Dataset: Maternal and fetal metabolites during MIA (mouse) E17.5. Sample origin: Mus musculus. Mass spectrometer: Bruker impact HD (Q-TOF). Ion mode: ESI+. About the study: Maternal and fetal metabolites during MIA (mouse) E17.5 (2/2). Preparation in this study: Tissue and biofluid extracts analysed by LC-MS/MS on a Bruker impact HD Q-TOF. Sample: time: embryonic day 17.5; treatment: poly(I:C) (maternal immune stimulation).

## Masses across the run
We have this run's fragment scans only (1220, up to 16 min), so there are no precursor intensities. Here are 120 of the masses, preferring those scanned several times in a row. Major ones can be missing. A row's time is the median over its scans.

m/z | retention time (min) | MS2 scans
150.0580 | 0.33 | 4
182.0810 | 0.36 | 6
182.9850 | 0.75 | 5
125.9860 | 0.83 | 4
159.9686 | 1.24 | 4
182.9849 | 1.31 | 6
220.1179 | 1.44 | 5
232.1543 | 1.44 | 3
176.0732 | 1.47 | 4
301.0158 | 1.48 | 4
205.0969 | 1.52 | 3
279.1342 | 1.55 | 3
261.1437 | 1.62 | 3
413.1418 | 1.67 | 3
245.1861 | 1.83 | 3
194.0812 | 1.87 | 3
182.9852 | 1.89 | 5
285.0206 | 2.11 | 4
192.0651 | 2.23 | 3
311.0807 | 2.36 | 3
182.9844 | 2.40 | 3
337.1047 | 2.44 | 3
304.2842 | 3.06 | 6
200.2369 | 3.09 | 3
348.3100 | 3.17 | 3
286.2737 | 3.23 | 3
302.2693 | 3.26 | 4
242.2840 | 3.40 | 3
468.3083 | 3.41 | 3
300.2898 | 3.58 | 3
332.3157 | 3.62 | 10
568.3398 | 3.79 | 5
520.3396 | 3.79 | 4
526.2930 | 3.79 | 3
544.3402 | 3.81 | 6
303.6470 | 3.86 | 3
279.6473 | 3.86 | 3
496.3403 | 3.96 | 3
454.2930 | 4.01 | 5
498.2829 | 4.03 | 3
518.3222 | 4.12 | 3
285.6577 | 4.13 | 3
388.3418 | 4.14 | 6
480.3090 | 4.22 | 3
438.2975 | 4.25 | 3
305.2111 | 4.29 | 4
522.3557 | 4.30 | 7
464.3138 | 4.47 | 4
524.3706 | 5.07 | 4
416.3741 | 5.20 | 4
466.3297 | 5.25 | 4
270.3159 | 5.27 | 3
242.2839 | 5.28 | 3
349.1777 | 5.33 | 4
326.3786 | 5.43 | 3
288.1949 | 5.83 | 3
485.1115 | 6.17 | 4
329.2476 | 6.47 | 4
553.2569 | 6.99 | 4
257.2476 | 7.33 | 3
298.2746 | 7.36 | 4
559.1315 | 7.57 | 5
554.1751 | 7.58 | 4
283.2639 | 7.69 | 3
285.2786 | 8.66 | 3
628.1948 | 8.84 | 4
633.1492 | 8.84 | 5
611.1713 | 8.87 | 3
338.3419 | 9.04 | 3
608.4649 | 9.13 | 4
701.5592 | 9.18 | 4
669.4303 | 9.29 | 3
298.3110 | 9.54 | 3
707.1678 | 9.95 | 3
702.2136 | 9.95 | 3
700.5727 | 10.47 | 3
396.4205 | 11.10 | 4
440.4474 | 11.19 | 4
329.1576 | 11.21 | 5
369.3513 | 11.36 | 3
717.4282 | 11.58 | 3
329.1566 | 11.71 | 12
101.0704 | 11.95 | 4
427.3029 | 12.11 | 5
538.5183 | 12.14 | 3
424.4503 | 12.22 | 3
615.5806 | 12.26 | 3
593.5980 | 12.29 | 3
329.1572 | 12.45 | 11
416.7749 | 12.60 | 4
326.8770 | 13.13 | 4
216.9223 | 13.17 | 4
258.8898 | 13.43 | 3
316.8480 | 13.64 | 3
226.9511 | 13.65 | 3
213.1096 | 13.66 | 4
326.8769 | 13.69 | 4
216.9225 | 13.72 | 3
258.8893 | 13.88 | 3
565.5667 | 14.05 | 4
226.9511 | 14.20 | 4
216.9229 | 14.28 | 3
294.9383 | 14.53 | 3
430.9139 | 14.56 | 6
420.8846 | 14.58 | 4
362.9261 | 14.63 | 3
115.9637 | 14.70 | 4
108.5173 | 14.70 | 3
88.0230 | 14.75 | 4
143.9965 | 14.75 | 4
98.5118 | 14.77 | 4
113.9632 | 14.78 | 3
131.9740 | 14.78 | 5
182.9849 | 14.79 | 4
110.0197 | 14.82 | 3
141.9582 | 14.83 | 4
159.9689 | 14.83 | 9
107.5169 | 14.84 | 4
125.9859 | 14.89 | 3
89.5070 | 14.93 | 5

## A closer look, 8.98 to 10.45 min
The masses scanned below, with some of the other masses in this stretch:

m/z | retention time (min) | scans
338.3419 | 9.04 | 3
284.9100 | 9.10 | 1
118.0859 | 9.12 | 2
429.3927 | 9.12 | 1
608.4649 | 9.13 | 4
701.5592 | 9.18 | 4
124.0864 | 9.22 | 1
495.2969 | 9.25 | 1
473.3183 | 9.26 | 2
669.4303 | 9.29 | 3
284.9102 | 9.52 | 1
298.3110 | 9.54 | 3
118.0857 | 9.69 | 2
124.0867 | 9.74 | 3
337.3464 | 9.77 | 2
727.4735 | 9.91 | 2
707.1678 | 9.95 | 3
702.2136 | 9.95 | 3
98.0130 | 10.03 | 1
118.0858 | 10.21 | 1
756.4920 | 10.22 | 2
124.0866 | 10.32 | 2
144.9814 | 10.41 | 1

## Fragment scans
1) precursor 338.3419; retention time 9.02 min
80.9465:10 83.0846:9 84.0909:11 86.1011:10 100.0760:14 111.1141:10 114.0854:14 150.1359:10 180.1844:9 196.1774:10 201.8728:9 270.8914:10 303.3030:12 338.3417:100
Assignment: Ion formula probably C22H44NO+.

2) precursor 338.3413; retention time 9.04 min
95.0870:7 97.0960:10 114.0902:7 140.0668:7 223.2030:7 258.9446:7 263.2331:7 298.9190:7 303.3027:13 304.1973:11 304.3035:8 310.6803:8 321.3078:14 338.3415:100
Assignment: Ion formula C22H44NO+; adduct and structure open. A better scan would help confirm this.

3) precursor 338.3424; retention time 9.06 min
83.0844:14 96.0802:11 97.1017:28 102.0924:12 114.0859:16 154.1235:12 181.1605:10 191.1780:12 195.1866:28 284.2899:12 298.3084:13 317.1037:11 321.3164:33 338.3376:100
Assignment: Neutral losses: NH3 to 321.3164. Fragments with one fitting formula: 154.1235 C9H16NO+, 102.0924 C5H12NO+, 97.1017 C7H13+, 83.0844 C6H11+. Formula: undetermined. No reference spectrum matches.

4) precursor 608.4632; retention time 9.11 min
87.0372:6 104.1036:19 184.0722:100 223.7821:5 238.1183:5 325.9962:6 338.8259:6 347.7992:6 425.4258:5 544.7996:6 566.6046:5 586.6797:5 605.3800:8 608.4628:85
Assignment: Ion C32H67NO7P+, likely [M+H]+ of C32H66NO7P; structure open.
Peak formulas, by exact mass:
- m/z 184.0722 C5H15NO4P+
- m/z 238.1183 C9H21NO4P+
- m/z 608.4628 C32H67NO7P+ (precursor)

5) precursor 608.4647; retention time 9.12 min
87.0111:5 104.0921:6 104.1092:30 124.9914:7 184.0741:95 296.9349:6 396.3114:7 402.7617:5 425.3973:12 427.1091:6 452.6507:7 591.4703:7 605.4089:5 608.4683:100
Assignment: Ion C32H67NO7P+, likely [M+H]+ of C32H66NO7P; structure open.
Peak formulas, by exact mass:
- m/z 425.3973 C27H53O3+ (C5H14NO4P lost)
- m/z 608.4683 C32H67NO7P+ (precursor)

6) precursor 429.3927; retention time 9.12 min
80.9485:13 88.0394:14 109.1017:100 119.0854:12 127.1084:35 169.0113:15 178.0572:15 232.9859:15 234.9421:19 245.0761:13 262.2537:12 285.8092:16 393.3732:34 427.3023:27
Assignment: Ion formula probably C26H53O4+. Much of the strong signal is not assigned to this ion.

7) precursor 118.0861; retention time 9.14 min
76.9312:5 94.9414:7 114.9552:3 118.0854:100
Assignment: Ion formula C5H12NO2+; adduct and structure open.

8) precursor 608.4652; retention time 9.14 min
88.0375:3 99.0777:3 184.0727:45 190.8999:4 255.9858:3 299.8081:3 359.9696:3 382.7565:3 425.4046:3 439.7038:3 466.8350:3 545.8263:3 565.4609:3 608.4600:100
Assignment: Probably PC O-24:0, C32H66NO7P, as [M+H]+.
Peak formulas, by exact mass:
- m/z 184.0727 C5H15NO4P+
- m/z 565.4609 C31H66O6P+ (HNCO lost)
- m/z 608.4600 C32H67NO7P+ (precursor)

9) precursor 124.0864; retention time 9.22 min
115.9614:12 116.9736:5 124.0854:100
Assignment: Ion formula probably C6H10N3+. A better scan would help confirm this.

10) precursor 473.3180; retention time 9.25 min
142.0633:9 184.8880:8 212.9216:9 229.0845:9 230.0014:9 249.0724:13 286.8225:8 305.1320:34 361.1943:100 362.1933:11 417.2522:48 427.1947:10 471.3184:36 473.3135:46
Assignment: Ion C29H46O3P+, likely [M+H]+ of C29H45O3P; structure open. Class: Benzene and substituted derivatives. A better scan would help confirm this.
Peak formulas, by exact mass:
- m/z 305.1320 C17H22O3P+ (C12H24 lost)
- m/z 361.1943 C21H30O3P+ (C8H16 lost)
- m/z 417.2522 C25H38O3P+ (C4H8 lost)
- m/z 473.3135 C29H46O3P+ (precursor)
Structure candidates for C29H45O3P [M+H]+, most likely first:
- CC(C)(C)c1ccc(OP(C)(=O)Oc2ccc(C(C)(C)C)cc2C(C)(C)C)c(C(C)(C)C)c1, p=0.22
- bis(2,4-ditert-butylphenyl) methyl phosphite, COP(Oc1ccc(C(C)(C)C)cc1C(C)(C)C)Oc1ccc(C(C)(C)C)cc1C(C)(C)C, p=0.12
- Cc1cc(C(C)(C)C)c(OP(O)Oc2ccc(C(C)(C)C)cc2C(C)(C)C)c(C(C)(C)C)c1, p=0.10
- something else, p=0.56

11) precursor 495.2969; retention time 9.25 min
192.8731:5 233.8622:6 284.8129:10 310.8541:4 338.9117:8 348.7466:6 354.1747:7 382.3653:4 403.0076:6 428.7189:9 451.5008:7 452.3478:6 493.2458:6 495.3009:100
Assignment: Comes out with scan 10, and the two masses fit one molecule, C29H45O3P, as [M+H]+ there and [M+Na]+ here. The ion is then C29H45NaO3P+.

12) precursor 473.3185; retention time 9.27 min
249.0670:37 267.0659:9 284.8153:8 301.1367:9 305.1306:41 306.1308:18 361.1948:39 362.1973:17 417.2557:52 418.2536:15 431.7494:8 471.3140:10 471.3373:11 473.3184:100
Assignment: Ion formula probably C29H46O3P+.
Peak formulas, by exact mass:
- m/z 249.0670 C13H14O3P+
- m/z 305.1306 C17H22O3P+ (C12H24 lost)
- m/z 361.1948 C21H30O3P+ (C8H16 lost)
- m/z 417.2557 C25H38O3P+ (C4H8 lost)
- m/z 473.3184 C29H46O3P+ (precursor)

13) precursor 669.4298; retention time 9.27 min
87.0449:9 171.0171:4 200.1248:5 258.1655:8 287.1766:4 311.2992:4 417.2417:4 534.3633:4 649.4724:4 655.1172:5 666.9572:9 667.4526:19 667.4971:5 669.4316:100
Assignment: Fragments with one fitting formula: 87.0449 C4H7O2+. Formula: undetermined. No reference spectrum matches.

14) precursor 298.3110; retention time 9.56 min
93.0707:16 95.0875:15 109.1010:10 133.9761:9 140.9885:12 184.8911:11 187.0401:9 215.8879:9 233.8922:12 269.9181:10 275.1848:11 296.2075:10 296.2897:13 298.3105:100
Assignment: Ion formula probably C19H40NO+.

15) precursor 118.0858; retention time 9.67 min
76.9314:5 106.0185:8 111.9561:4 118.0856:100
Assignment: Ion formula probably C5H12NO2+.

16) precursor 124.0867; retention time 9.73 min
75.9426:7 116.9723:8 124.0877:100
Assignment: Ion formula probably C6H10N3+. A better scan would help confirm this.

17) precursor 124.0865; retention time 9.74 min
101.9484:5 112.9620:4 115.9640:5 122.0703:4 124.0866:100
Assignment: Ion formula probably C6H10N3+.

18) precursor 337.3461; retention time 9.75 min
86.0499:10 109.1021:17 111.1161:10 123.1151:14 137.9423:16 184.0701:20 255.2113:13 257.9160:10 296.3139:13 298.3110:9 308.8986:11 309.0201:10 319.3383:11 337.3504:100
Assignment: Fragments with one fitting formula: 111.1161 C8H15+, 109.1021 C8H13+. Formula: undetermined. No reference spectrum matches.

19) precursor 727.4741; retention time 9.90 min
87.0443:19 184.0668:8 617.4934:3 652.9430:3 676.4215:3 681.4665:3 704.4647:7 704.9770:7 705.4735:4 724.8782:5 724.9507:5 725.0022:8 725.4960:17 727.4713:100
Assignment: Neutral losses: CH2O2 to 681.4665. Fragments with one fitting formula: 87.0443 C4H7O2+. Formula: undetermined. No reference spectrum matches.

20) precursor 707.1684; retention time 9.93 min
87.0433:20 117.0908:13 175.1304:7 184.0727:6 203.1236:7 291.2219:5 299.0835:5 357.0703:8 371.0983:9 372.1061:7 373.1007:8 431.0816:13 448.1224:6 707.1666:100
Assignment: Fragments with one fitting formula: 87.0433 C4H7O2+. Formula: undetermined. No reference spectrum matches.

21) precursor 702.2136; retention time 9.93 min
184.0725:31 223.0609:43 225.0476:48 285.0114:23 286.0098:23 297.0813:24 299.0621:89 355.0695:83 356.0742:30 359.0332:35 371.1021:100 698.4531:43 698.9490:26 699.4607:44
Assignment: Reads as siloxane background ion.

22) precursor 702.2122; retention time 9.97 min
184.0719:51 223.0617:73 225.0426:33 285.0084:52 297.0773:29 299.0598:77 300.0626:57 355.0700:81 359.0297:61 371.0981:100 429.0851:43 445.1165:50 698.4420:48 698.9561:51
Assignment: Reads as siloxane background ion.

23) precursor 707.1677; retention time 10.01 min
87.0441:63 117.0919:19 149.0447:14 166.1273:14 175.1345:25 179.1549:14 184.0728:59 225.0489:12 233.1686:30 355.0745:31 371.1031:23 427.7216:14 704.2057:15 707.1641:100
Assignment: Fragments with one fitting formula: 117.0919 C6H13O2+, 87.0441 C4H7O2+. Formula: undetermined. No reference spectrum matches.

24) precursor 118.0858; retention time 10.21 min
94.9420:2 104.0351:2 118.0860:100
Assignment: Ion formula probably C5H12NO2+. A better scan would help confirm this.

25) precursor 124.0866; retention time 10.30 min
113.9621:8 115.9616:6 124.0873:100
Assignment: Ion formula probably C6H10N3+. A better scan would help confirm this.

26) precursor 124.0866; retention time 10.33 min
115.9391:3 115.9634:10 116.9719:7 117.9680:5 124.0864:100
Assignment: Ion formula probably C6H10N3+.

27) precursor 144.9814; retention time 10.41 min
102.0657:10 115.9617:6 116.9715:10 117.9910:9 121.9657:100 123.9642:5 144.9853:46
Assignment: Reads as inorganic or metal-containing ion.

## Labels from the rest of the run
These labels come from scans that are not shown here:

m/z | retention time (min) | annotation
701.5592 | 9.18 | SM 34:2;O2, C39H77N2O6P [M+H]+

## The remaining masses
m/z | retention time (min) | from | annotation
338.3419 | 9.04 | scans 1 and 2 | tentatively C22H44NO+
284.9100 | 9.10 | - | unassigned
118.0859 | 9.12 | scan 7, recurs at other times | probably C5H12NO2+ (perhaps background, or a peak's tail)
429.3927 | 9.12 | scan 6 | tentatively C26H53O4+ (the spectrum may be mixed)
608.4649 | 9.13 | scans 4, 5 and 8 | likely PC O-24:0, C32H66NO7P [M+H]+
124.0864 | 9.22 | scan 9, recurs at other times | tentatively C6H10N3+ (perhaps background, or a peak's tail)
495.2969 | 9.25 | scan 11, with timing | probably [M+Na]+ of the molecule that gives 473.3183 (C29H45O3P)
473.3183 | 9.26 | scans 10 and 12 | probably C29H45O3P [M+H]+
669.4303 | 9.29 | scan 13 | unassigned
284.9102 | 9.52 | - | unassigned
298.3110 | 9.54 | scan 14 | tentatively C19H40NO+
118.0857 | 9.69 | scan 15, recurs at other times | tentatively C5H12NO2+ (perhaps background, or a peak's tail)
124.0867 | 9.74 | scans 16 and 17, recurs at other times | tentatively C6H10N3+ (perhaps background, or a peak's tail)
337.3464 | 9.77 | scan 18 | unassigned
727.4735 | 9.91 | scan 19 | unassigned
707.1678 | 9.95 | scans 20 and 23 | unassigned
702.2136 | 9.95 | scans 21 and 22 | probably a siloxane background ion
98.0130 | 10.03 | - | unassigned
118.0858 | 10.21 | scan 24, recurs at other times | tentatively C5H12NO2+ (perhaps background, or a peak's tail)
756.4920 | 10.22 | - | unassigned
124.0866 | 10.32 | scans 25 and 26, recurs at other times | tentatively C6H10N3+ (perhaps background, or a peak's tail)
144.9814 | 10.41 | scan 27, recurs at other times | probably an inorganic or metal-containing ion (perhaps background, or a peak's tail)

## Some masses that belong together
- At 9.26 min, 2 masses probably come from one molecule, C29H45O3P: 473.3183 [M+H]+ and 495.2969 [M+Na]+.